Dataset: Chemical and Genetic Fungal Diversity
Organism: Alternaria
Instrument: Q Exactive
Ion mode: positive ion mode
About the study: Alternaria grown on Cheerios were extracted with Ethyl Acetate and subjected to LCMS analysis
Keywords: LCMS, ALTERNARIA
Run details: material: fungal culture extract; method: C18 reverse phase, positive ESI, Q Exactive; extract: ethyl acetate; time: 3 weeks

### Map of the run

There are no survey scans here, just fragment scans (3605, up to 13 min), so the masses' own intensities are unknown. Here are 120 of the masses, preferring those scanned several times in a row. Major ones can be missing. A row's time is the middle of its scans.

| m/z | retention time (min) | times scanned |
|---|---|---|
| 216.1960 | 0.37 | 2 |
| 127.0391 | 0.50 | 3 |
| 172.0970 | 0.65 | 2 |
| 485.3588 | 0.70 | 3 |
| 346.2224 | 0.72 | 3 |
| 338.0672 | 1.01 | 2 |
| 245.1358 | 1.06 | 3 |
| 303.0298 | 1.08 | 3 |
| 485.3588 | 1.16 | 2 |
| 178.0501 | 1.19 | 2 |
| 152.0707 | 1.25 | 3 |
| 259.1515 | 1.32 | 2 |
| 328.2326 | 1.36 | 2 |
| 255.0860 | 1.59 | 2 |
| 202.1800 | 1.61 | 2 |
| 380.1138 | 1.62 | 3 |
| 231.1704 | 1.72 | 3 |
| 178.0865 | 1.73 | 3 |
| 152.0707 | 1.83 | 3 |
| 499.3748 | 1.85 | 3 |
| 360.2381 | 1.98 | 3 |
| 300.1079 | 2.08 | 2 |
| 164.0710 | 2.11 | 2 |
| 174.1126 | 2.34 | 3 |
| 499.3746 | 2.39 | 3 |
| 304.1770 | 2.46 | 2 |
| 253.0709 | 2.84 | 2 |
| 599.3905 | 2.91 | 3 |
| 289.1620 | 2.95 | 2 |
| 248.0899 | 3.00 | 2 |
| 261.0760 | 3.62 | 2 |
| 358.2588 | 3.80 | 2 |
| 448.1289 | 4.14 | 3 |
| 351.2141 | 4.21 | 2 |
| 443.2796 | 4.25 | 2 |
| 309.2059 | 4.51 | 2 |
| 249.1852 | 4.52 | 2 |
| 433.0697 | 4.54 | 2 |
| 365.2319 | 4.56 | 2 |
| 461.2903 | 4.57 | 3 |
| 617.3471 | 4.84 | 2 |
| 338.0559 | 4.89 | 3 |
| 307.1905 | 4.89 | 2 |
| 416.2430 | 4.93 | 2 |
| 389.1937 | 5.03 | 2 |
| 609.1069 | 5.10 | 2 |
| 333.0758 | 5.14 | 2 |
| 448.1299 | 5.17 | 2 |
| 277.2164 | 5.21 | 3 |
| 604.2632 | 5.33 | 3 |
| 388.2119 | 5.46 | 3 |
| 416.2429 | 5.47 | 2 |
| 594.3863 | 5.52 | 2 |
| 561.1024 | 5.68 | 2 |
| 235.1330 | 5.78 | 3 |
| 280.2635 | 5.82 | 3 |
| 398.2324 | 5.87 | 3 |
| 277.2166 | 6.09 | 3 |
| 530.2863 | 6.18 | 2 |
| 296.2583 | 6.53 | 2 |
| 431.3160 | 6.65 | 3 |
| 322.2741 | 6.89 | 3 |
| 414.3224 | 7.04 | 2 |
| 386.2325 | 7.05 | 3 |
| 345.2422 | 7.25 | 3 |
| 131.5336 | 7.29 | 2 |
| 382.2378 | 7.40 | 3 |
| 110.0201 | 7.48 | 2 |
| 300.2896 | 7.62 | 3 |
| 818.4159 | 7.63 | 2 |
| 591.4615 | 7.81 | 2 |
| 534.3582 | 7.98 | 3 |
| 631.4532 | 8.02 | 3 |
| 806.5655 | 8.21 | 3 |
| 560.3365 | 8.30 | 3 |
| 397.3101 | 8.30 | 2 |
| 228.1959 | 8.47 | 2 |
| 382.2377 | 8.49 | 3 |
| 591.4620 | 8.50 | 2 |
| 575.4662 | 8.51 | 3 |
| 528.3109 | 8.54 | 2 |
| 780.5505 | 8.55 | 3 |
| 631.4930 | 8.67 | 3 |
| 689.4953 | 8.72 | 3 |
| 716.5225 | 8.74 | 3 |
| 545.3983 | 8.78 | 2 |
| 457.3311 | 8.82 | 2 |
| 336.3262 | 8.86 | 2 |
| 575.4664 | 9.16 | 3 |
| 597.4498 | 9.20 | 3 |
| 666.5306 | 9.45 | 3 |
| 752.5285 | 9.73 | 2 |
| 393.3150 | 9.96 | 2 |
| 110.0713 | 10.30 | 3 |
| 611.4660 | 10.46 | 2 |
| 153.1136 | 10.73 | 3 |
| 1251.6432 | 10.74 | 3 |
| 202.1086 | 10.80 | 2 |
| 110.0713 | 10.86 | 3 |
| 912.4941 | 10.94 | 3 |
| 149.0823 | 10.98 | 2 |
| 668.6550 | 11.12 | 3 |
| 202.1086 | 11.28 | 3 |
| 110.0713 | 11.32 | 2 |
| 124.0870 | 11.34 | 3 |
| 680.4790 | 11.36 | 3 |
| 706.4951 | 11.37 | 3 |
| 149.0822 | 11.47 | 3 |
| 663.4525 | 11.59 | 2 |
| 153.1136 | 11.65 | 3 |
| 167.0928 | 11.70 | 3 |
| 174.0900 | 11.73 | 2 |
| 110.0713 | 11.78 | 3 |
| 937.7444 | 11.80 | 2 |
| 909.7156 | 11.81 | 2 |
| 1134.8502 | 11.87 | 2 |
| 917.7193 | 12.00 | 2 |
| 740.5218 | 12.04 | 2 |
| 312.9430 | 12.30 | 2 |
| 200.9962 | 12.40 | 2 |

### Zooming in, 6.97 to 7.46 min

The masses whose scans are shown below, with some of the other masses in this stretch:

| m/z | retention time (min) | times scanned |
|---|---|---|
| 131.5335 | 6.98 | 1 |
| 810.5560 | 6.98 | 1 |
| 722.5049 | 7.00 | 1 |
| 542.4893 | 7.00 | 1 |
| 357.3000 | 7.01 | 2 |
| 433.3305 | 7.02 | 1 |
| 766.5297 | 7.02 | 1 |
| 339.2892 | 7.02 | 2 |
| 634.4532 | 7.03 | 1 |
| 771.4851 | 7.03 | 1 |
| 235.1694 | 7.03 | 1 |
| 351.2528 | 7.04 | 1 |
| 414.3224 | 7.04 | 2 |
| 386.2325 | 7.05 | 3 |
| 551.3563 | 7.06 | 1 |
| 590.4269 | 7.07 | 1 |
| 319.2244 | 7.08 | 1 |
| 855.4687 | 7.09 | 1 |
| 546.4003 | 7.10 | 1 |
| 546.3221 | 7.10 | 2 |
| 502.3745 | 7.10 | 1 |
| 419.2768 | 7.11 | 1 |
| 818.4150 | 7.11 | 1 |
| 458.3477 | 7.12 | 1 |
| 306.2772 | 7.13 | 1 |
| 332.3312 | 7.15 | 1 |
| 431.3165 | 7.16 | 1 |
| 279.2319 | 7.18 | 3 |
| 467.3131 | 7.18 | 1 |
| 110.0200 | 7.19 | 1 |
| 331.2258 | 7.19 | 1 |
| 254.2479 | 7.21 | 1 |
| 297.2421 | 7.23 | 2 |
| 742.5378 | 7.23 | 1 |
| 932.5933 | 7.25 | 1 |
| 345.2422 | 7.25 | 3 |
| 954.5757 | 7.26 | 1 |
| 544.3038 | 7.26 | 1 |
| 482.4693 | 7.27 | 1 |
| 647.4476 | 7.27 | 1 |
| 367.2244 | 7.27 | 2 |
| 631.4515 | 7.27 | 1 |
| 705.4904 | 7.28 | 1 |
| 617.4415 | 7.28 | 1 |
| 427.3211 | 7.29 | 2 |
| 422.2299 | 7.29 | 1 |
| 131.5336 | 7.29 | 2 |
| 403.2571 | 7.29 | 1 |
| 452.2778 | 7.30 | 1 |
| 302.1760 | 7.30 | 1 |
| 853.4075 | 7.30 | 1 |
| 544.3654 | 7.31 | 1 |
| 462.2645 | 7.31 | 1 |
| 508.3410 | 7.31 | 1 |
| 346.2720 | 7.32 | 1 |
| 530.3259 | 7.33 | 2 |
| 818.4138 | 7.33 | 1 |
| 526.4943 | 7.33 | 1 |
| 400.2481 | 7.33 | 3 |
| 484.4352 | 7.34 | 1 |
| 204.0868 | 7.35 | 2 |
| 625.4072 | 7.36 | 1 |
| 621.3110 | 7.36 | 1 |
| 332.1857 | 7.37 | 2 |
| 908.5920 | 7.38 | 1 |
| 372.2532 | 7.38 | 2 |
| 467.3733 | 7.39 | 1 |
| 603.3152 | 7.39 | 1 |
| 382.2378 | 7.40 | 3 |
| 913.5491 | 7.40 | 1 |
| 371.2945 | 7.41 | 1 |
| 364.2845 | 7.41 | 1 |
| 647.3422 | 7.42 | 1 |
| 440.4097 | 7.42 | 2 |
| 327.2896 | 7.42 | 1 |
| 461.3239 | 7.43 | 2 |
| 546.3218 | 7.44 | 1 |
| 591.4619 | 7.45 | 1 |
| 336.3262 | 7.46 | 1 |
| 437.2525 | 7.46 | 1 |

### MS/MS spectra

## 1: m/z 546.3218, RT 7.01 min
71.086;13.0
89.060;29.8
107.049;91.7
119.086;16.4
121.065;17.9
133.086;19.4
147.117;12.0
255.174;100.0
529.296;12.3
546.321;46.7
Ion formula probably C34H44NO5+. Estimated probability 0.56.
Peaks:
  71.086 C5H11+
  107.049 C7H7O+
  119.086 C9H11+
  121.065 C8H9O+
  147.117 C11H15+
  255.174 C18H23O+
  529.296 C34H41O5+ (NH3 lost)
  546.321 C34H44NO5+ (precursor)

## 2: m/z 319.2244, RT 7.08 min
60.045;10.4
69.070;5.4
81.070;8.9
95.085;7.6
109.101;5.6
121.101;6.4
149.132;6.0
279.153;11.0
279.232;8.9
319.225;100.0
Ion formula probably C18H32NaO3+. This scan alone may not settle the call. Estimated probability 0.76.
Peaks:
  69.070 C5H9+
  81.070 C6H9+
  95.085 C7H11+
  109.101 C8H13+
  149.132 C11H17+
  279.232 C18H31O2+ (HNaO lost)
  319.225 C18H32NaO3+ (precursor)

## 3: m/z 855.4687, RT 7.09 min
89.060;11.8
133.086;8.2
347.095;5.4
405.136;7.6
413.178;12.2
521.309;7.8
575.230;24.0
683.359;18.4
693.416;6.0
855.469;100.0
Ion formula probably C42H72NaO16+. This scan alone may not settle the call. Estimated probability 0.74.
Peaks:
  89.060 C4H9O2+
  133.086 C6H13O3+
  347.095 C12H20NaO10+
  405.136 C15H26NaO11+
  413.178 C18H30NaO9+
  521.309 C27H46NaO8+
  575.230 C24H40NaO14+
  683.359 C33H56NaO13+
  855.469 C42H72NaO16+ (precursor)

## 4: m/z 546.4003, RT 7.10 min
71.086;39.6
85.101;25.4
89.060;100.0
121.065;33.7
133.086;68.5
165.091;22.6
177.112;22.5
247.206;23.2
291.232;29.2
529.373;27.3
Tentatively CCCCCCCCCc1ccc(OCCOCCOCCOCCOCCOCCOCCO)cc1 or a related isomer (C29H52O8, [M+NH4]+). Estimated probability 0.52. Class: Benzene and substituted derivatives.
Candidates for C29H52O8 [M+NH4]+, with the chance of each:
  CCCCCCCCCc1ccc(OCCOCCOCCOCCOCCOCCOCCO)cc1, p=22%
  CCCCCCC(C)(C)c1ccc(OCCOCCOCCOCCOCCOCCOCCO)cc1, p=18%
  something else, p=60%
Peaks:
  71.086 C5H11+
  85.101 C6H13+
  121.065 C8H9O+
  165.091 C10H13O2+
  247.206 C17H27O+
  291.232 C19H31O2+
  529.373 C29H53O8+ (NH3 lost)

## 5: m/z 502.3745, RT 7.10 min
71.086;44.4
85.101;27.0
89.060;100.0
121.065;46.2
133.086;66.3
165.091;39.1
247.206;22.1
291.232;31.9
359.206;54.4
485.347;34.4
Likely formula C27H48O7 ([M+NH4]+, ion C27H52NO7+). Estimated probability 0.98. Class: Benzene and substituted derivatives.
Candidates for C27H48O7 [M+NH4]+, with the chance of each:
  CCCCCCC(C)(C)c1ccc(OCCOCCOCCOCCOCCOCCO)cc1, p=21%
  CCCCCCCCCc1ccc(OCCOCCOCCOCCOCCOCCO)cc1, p=14%
  something else, p=65%
Peaks:
  71.086 C5H11+
  85.101 C6H13+
  121.065 C8H9O+
  165.091 C10H13O2+
  247.206 C17H27O+
  359.206 C18H31O7+
  485.347 C27H49O7+ (NH3 lost)

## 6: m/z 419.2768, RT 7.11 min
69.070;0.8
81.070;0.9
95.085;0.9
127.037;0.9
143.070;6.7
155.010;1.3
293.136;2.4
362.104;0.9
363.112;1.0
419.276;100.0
Likely formula C23H40O5 ([M+Na]+, ion C23H40NaO5+). Another ion of the same compound would help confirm this. Estimated probability 0.90.
Peaks:
  69.070 C5H9+
  81.070 C6H9+
  95.085 C7H11+
  127.037 C4H8NaO3+
  143.070 C7H11O3+
  293.136 C14H22NaO5+
  419.276 C23H40NaO5+ (precursor)

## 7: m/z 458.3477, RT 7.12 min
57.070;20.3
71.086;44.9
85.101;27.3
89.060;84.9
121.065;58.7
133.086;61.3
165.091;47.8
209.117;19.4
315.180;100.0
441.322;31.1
Likely formula C25H44O6 ([M+NH4]+, ion C25H48NO6+). Estimated probability 0.97. Class: Benzene and substituted derivatives.
Candidates for C25H44O6 [M+NH4]+, with the chance of each:
  CCCCCCC(C)(C)c1ccc(OCCOCCOCCOCCOCCO)cc1, p=28%
  CCCCCCCCCc1ccc(OCCOCCOCCOCCOCCO)cc1, p=14%
  something else, p=58%
Peaks:
  57.070 C4H9+
  71.086 C5H11+
  85.101 C6H13+
  121.065 C8H9O+
  165.091 C10H13O2+
  209.117 C12H17O3+
  315.180 C16H27O6+
  441.322 C25H45O6+ (NH3 lost)

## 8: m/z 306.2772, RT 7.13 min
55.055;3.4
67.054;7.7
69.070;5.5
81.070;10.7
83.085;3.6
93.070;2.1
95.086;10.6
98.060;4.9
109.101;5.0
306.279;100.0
Ion formula probably C20H36NO+. Estimated probability 0.80.
Peaks:
  55.055 C4H7+
  67.054 C5H7+
  69.070 C5H9+
  81.070 C6H9+
  83.085 C6H11+
  93.070 C7H9+
  95.086 C7H11+
  98.060 C5H8NO+
  109.101 C8H13+
  306.279 C20H36NO+ (precursor)

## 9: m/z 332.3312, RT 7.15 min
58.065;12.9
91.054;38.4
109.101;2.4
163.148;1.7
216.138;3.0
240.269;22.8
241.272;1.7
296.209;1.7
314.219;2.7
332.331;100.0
[M]+ of C23H42N: Benzyl-dimethyl-tetradecylammonium, CCCCCCCCCCCCCC[N+](C)(C)Cc1ccccc1, or an isomer much like it. Estimated probability 0.93. Class: Benzene and substituted derivatives.
Peaks:
  58.065 C3H8N+
  91.054 C7H7+
  109.101 C8H13+
  163.148 C12H19+
  240.269 C16H34N+ (C7H8 lost)
  332.331 C23H42N+ (precursor)

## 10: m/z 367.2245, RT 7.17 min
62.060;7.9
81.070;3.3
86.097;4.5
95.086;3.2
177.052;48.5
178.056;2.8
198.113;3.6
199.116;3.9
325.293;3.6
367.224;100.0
Likely formula C22H32O3 ([M+Na]+, ion C22H32NaO3+). This scan alone may not settle the call. Estimated probability 0.81.
Peaks:
  81.070 C6H9+
  95.086 C7H11+
  177.052 C8H10NaO3+
  367.224 C22H32NaO3+ (precursor)

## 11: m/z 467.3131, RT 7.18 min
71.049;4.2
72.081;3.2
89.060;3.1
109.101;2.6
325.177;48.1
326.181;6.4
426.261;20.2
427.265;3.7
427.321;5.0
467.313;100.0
Ion formula probably C28H44NaO4+. Estimated probability 0.64.
Peaks:
  71.049 C4H7O+
  109.101 C8H13+
  325.177 C19H26NaO3+
  427.321 C28H43O3+ (HNaO lost)
  467.313 C28H44NaO4+ (precursor)

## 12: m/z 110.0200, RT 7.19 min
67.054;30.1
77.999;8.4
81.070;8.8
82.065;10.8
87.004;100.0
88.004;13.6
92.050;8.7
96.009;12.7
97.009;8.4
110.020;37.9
Likely inorganic or metal-containing ion. This scan alone may not settle the call. Estimated probability 0.89.

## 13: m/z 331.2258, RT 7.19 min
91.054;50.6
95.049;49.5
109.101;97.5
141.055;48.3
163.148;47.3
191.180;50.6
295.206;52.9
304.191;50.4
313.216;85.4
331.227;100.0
Likely formula C21H30O3 ([M+H]+, ion C21H31O3+). Estimated probability 0.86.
Peaks:
  91.054 C7H7+
  95.049 C6H7O+
  109.101 C8H13+
  141.055 C7H9O3+
  163.148 C12H19+
  191.180 C14H23+
  295.206 C21H27O+ (2 H2O lost)
  313.216 C21H29O2+ (H2O lost)
  331.227 C21H31O3+ (precursor)

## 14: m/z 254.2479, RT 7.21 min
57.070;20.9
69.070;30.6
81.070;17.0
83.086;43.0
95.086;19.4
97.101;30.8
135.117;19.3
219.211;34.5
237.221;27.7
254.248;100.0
Likely formula C16H31NO ([M+H]+, ion C16H32NO+). Estimated probability 0.75.
Peaks:
  57.070 C4H9+
  69.070 C5H9+
  81.070 C6H9+
  83.086 C6H11+
  95.086 C7H11+
  97.101 C7H13+
  135.117 C10H15+
  219.211 C16H27+ (H2O + NH3 lost)
  237.221 C16H29O+ (NH3 lost)
  254.248 C16H32NO+ (precursor)

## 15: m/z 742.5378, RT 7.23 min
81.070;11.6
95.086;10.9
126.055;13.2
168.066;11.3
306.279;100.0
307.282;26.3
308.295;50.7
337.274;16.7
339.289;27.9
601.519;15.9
Tentatively LNAPE 18:1/N-18:2, CCCCCC=CCC=CCCCCCCCC(=O)NCCOP(=O)(O)OCC(O)COC(=O)CCCCCCCC=CCCCCCCCC or a related isomer (C41H76NO8P, [M+H]+). Estimated probability 0.55.
Peaks:
  81.070 C6H9+
  95.086 C7H11+
  126.055 C6H8NO2+
  168.066 C8H10NO3+
  306.279 C20H36NO+
  308.295 C20H38NO+
  337.274 C21H37O3+
  339.289 C21H39O3+
  601.519 C39H69O4+

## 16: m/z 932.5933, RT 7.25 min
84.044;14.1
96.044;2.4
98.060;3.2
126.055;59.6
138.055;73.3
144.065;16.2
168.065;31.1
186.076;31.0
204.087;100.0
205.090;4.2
Small ions: 168.065 C8H10NO3+, 144.065 C6H10NO3+, 138.055 C7H8NO2+, 126.055 C6H8NO2+, 84.044 C4H6NO+.

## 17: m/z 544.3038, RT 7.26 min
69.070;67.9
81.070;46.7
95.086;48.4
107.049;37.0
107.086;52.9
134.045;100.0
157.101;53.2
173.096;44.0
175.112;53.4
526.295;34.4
Ion formula probably C34H42NO5+. This scan alone may not settle the call. Estimated probability 0.51.
Candidates for C34H41NO5 [M+H]+, with the chance of each:
  Phomapyrrolidone C, CC1=CC2(C)C(=C(C)C3C4CC(C)CC(C)C4C4Oc5ccc(cc5)CC5(O)N=C(O)C6(OC56)C(=O)C2C43)C1C, p=12%
  something else, p=88%
Peaks:
  69.070 C5H9+
  81.070 C6H9+
  95.086 C7H11+
  107.049 C7H7O+
  107.086 C8H11+
  134.045 C4H8NO4+
  157.101 C12H13+
  173.096 C12H13O+
  175.112 C12H15O+
  526.295 C34H40NO4+ (H2O lost)

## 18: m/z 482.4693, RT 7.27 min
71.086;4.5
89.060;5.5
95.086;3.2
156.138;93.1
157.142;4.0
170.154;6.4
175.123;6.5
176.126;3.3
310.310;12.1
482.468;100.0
Ion formula probably C29H60N3O2+. Estimated probability 0.52.
Peaks:
  71.086 C5H11+
  156.138 C9H18NO+
  170.154 C10H20NO+
  175.123 C11H15N2+
  310.310 C20H40NO+
  482.468 C29H60N3O2+ (precursor)

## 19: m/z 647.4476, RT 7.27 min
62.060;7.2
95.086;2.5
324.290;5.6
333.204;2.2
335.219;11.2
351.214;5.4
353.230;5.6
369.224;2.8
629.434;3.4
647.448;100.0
Ion formula probably C36H64NaO8+. Estimated probability 0.77.
Peaks:
  95.086 C7H11+
  333.204 C18H30NaO4+
  335.219 C18H32NaO4+
  351.214 C18H32NaO5+
  353.230 C18H34NaO5+
  369.224 C18H34NaO6+
  647.448 C36H64NaO8+ (precursor)

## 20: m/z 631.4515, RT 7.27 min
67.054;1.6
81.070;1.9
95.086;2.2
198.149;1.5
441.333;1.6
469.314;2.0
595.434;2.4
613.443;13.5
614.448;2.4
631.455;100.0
Small ions: 95.086 C7H11+, 81.070 C6H9+, 67.054 C5H7+.

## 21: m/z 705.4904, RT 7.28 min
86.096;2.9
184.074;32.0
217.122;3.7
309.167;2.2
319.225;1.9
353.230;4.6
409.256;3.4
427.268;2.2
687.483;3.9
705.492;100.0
Small ions: 86.096 C5H12N+.

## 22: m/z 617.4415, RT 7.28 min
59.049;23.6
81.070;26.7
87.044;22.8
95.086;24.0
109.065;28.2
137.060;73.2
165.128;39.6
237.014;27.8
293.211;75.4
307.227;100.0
Likely formula C37H60O7 ([M+H]+, ion C37H61O7+). Estimated probability 0.79.
Peaks:
  59.049 C3H7O+
  81.070 C6H9+
  87.044 C4H7O2+
  95.086 C7H11+
  109.065 C7H9O+
  137.060 C8H9O2+
  165.128 C11H17O+
  293.211 C18H29O3+
  307.227 C19H31O3+

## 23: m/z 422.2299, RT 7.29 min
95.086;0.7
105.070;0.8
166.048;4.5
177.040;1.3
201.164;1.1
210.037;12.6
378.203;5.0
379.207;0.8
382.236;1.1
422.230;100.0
Ion formula probably C24H33NNaO4+.

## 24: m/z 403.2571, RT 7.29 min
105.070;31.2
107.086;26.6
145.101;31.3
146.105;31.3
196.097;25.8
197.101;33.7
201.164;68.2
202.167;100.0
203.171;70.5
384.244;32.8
Small ions: 145.101 C11H13+, 107.086 C8H11+, 105.070 C8H9+.

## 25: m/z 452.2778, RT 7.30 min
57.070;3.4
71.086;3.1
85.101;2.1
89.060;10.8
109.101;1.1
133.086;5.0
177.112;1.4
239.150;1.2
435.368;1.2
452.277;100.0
Likely formula C26H39NO4 ([M+Na]+, ion C26H39NNaO4+). This scan alone may not settle the call. Estimated probability 0.80.
Peaks:
  57.070 C4H9+
  71.086 C5H11+
  85.101 C6H13+
  109.101 C8H13+
  452.277 C26H39NNaO4+ (precursor)

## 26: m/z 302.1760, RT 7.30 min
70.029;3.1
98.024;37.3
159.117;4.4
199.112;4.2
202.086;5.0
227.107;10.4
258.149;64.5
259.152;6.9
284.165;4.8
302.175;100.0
Likely formula C18H23NO3 ([M+H]+, ion C18H24NO3+). Estimated probability 0.84.
Peaks:
  70.029 C3H4NO+
  98.024 C4H4NO2+
  159.117 C12H15+
  199.112 C14H15O+
  202.086 C12H12NO2+
  227.107 C15H15O2+ (C3H9NO lost)
  258.149 C16H20NO2+ (C2H4O lost)
  284.165 C18H22NO2+ (H2O lost)
  302.175 C18H24NO3+ (precursor)

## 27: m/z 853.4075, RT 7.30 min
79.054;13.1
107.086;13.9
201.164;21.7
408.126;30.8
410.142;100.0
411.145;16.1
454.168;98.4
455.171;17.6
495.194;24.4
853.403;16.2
Small ions: 107.086 C8H11+, 79.054 C6H7+.

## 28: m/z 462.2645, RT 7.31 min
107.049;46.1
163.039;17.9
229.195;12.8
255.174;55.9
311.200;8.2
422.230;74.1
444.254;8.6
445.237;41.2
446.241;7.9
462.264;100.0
Likely formula C29H35NO4 ([M+H]+, ion C29H36NO4+). Estimated probability 0.88.
Candidates for C29H35NO4 [M+H]+, with the chance of each:
  Xenoacremone H, C=CC1C=CC2C3CC(C)CC(C)C3C3Oc4ccc(cc4)CC4(O)CC(C(=O)N4)C(=O)C1C23, p=27%
  C=CC1C=CC2C3C(Oc4ccc(cc4)CC4(O)CC(C(=O)N4)C(=O)C13)C1CCC(C)CC21C, p=7%
  Hirsutellone E, CC=CC1C=CC2C3CC(C)CCC3C3Oc4ccc(cc4)CC4(O)CC(C(=O)N4)C(=O)C1C23, p=6%
  something else, p=60%
Peaks:
  107.049 C7H7O+
  163.039 C9H7O3+
  229.195 C17H25+
  255.174 C18H23O+
  311.200 C21H27O2+
  444.254 C29H34NO3+ (H2O lost)
  445.237 C29H33O4+ (NH3 lost)
  462.264 C29H36NO4+ (precursor)

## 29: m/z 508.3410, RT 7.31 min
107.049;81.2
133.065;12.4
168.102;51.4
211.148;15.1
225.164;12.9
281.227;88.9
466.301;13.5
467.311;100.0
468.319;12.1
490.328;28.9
Small ions: 168.102 C9H14NO2+, 107.049 C7H7O+.

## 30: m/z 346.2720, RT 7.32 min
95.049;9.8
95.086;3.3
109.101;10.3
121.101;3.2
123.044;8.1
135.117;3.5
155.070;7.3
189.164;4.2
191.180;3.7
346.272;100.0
[M+Na]+ of NAE 18:2, C20H37NO2. Another ion of the same compound would help confirm this. Estimated probability 0.91.
Peaks:
  95.049 C6H7O+
  95.086 C7H11+
  109.101 C8H13+
  123.044 C7H7O2+
  135.117 C10H15+
  189.164 C14H21+
  191.180 C14H23+
  346.272 C20H37NNaO2+ (precursor)

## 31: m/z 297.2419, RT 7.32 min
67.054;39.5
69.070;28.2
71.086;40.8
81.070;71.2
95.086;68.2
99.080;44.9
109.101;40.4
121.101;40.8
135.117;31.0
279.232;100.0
The ion is C18H33O3+. Estimated probability 1.00.
Peaks:
  67.054 C5H7+
  69.070 C5H9+
  71.086 C5H11+
  81.070 C6H9+
  95.086 C7H11+
  99.080 C6H11O+
  109.101 C8H13+
  135.117 C10H15+
  279.232 C18H31O2+ (H2O lost)

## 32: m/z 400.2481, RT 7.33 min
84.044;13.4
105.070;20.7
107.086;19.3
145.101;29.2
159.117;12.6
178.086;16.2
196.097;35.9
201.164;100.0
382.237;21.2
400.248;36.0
Formula C24H33NO4, ion [M+H]+. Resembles Altersetin (CC=CC=CC1C=CC2CC(C)CCC2C1(C)C(O)=C1C(=O)C(C(C)O)N=C1O) but not peak for peak; possibly an isomer. The spectrum does not separate it from CC=CC=CC1C=CC2CC(C)CCC2C1(C)C(=O)c1c(O)[nH]c(C(C)O)c1O.
Peaks:
  84.044 C4H6NO+
  105.070 C8H9+
  107.086 C8H11+
  145.101 C11H13+
  159.117 C12H15+
  178.086 C10H12NO2+
  196.097 C10H14NO3+
  201.164 C15H21+
  382.237 C24H32NO3+ (H2O lost)
  400.248 C24H34NO4+ (precursor)

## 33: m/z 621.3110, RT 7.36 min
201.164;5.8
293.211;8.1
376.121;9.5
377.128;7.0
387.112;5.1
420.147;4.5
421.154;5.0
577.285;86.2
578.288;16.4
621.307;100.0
Formula candidates: C34H45N4O5S+ 0.19.

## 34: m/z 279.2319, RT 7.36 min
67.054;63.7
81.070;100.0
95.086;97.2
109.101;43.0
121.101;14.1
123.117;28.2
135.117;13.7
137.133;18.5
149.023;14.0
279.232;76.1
The ion is C18H31O2+. Estimated probability 1.00. Class: Fatty Acyls.
Peaks:
  67.054 C5H7+
  81.070 C6H9+
  95.086 C7H11+
  109.101 C8H13+
  123.117 C9H15+
  135.117 C10H15+
  137.133 C10H17+
  279.232 C18H31O2+ (precursor)

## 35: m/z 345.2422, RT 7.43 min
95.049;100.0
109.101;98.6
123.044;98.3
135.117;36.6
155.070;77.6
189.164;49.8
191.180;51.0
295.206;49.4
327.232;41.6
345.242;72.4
This mass peaks at the same time as that of scan 10, and together they fit one molecule, C22H32O3, as [M+Na]+ there and [M+H]+ here. So this ion is probably C22H33O3+.
Peaks:
  95.049 C6H7O+
  109.101 C8H13+
  123.044 C7H7O2+
  135.117 C10H15+
  155.070 C8H11O3+
  189.164 C14H21+
  191.180 C14H23+
  295.206 C21H27O+
  327.232 C22H31O2+ (H2O lost)
  345.242 C22H33O3+ (precursor)

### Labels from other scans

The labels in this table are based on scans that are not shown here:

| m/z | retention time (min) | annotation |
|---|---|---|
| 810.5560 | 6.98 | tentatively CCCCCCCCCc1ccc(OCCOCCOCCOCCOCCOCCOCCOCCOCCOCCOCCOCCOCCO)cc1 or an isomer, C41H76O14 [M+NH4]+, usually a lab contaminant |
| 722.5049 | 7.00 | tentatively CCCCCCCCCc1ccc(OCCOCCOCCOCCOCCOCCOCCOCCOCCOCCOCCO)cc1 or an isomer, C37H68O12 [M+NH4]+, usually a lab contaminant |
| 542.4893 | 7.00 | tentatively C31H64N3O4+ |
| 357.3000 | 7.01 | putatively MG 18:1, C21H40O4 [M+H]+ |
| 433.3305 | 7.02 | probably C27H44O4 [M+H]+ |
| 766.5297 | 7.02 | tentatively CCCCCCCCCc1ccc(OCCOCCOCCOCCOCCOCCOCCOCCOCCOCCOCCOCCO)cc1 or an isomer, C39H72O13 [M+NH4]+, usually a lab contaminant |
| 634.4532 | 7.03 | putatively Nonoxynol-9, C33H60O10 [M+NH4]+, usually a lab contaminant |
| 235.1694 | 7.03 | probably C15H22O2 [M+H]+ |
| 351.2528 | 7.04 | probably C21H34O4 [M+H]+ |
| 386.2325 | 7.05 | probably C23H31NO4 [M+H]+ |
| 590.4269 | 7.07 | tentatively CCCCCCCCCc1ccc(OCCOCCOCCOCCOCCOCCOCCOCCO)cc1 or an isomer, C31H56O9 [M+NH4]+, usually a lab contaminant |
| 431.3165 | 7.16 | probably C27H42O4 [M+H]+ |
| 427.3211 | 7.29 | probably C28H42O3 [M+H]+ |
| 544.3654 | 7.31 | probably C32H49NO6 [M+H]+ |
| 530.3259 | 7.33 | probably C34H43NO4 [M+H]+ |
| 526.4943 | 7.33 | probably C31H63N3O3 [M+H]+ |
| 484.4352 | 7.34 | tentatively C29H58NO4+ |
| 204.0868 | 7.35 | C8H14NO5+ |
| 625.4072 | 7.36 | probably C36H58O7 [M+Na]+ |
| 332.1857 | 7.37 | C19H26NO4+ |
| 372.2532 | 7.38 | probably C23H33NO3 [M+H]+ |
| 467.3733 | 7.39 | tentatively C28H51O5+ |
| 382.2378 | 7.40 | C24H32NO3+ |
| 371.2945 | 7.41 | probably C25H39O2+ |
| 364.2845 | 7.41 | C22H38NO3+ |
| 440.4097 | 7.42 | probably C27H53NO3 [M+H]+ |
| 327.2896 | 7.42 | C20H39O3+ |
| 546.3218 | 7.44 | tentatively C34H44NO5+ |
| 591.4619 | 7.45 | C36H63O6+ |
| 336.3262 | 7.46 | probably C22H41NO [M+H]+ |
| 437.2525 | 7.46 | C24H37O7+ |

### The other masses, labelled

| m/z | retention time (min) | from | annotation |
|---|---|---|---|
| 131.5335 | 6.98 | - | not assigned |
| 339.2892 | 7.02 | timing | probably [M+H-H2O]+ of the molecule that gives 357.3000 (putatively MG 18:1) |
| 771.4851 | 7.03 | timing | probably [M+Na]+ of the molecule that gives 766.5297 (C39H72O13), usually a lab contaminant |
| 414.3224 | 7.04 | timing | probably [M+NH4]+ of the molecule that gives 419.2768 (C23H40O5) |
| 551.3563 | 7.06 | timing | probably [M+Na]+ of the molecule that gives 546.4003 (tentatively CCCCCCCCCc1ccc(OCCOCCOCCOCCOCCOCCOCCO)cc1 or an isomer), usually a lab contaminant |
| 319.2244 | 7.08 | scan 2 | tentatively C18H32NaO3+ |
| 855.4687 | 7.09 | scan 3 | tentatively C42H72NaO16+ |
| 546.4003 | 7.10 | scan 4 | tentatively CCCCCCCCCc1ccc(OCCOCCOCCOCCOCCOCCOCCO)cc1 or an isomer, C29H52O8 [M+NH4]+, usually a lab contaminant |
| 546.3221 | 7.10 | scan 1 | tentatively C34H44NO5+ |
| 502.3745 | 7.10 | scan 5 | probably C27H48O7 [M+NH4]+, in a PEG-type series, so probably a contaminant |
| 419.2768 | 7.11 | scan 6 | probably C23H40O5 [M+Na]+ |
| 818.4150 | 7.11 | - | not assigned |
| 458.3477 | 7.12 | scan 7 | probably C25H44O6 [M+NH4]+, in a PEG-type series, so probably a contaminant |
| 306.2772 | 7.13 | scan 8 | tentatively C20H36NO+ |
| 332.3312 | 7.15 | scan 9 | Benzyl-dimethyl-tetradecylammonium or an isomer, C23H42N [M]+, usually a lab contaminant |
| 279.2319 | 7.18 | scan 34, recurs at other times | C18H31O2+ (perhaps background, or a peak's tail) |
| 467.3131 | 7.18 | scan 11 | tentatively C28H44NaO4+ |
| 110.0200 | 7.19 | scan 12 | probably an inorganic or metal-containing ion |
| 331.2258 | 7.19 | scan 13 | probably C21H30O3 [M+H]+ |
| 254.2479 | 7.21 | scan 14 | probably C16H31NO [M+H]+ |
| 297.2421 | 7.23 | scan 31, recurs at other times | C18H33O3+ (perhaps background, or a peak's tail) |
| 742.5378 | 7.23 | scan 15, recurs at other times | tentatively LNAPE 18:1/N-18:2 or an isomer, C41H76NO8P [M+H]+ (perhaps background, or a peak's tail) |
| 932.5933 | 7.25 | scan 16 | not assigned |
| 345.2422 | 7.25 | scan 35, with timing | probably [M+H]+ of the molecule that gives 367.2244 (C22H32O3) |
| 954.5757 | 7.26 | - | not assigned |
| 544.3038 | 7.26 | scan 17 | tentatively C34H42NO5+ |
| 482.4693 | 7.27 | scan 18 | tentatively C29H60N3O2+ |
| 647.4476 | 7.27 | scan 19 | tentatively C36H64NaO8+ |
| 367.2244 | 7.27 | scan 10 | probably C22H32O3 [M+Na]+ |
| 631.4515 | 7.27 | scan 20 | not assigned |
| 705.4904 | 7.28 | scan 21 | not assigned |
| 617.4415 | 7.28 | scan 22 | probably C37H60O7 [M+H]+ |
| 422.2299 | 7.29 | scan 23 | tentatively C24H33NNaO4+ |
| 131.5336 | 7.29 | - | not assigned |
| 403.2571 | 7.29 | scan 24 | not assigned |
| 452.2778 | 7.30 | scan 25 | probably C26H39NO4 [M+Na]+ |
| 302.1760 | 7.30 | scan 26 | probably C18H23NO3 [M+H]+ |
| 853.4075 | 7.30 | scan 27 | not assigned |
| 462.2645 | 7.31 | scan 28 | probably C29H35NO4 [M+H]+ |
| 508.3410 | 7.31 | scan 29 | not assigned |
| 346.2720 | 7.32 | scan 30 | likely NAE 18:2, C20H37NO2 [M+Na]+ |
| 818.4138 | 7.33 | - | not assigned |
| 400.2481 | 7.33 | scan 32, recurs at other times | tentatively Altersetin or an isomer, C24H33NO4 [M+H]+ (perhaps background, or a peak's tail) |
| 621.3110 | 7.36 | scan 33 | not assigned |
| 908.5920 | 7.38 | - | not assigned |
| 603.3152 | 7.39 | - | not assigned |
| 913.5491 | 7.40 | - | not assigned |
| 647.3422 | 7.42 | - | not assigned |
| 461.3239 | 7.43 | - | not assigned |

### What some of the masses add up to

- At 7.01 min, 2 masses probably come from one molecule, putatively MG 18:1 (C21H40O4): 357.3000 [M+H]+ and 339.2892 [M+H-H2O]+.
- At 7.02 min, 2 masses probably come from one molecule, tentatively CCCCCCCCCc1ccc(OCCOCCOCCOCCOCCOCCOCCOCCOCCOCCOCCOCCO)cc1 or an isomer (C39H72O13), usually a lab contaminant: 766.5297 [M+NH4]+ and 771.4851 [M+Na]+.
- At 7.10 min, 2 masses probably come from one molecule, tentatively CCCCCCCCCc1ccc(OCCOCCOCCOCCOCCOCCOCCO)cc1 or an isomer (C29H52O8), usually a lab contaminant: 546.4003 [M+NH4]+ and 551.3563 [M+Na]+.
- At 7.11 min, 2 masses probably come from one molecule, C23H40O5: 419.2768 [M+Na]+ and 414.3224 [M+NH4]+.
- At 7.27 min, 2 masses probably come from one molecule, C22H32O3: 367.2244 [M+Na]+ and 345.2422 [M+H]+.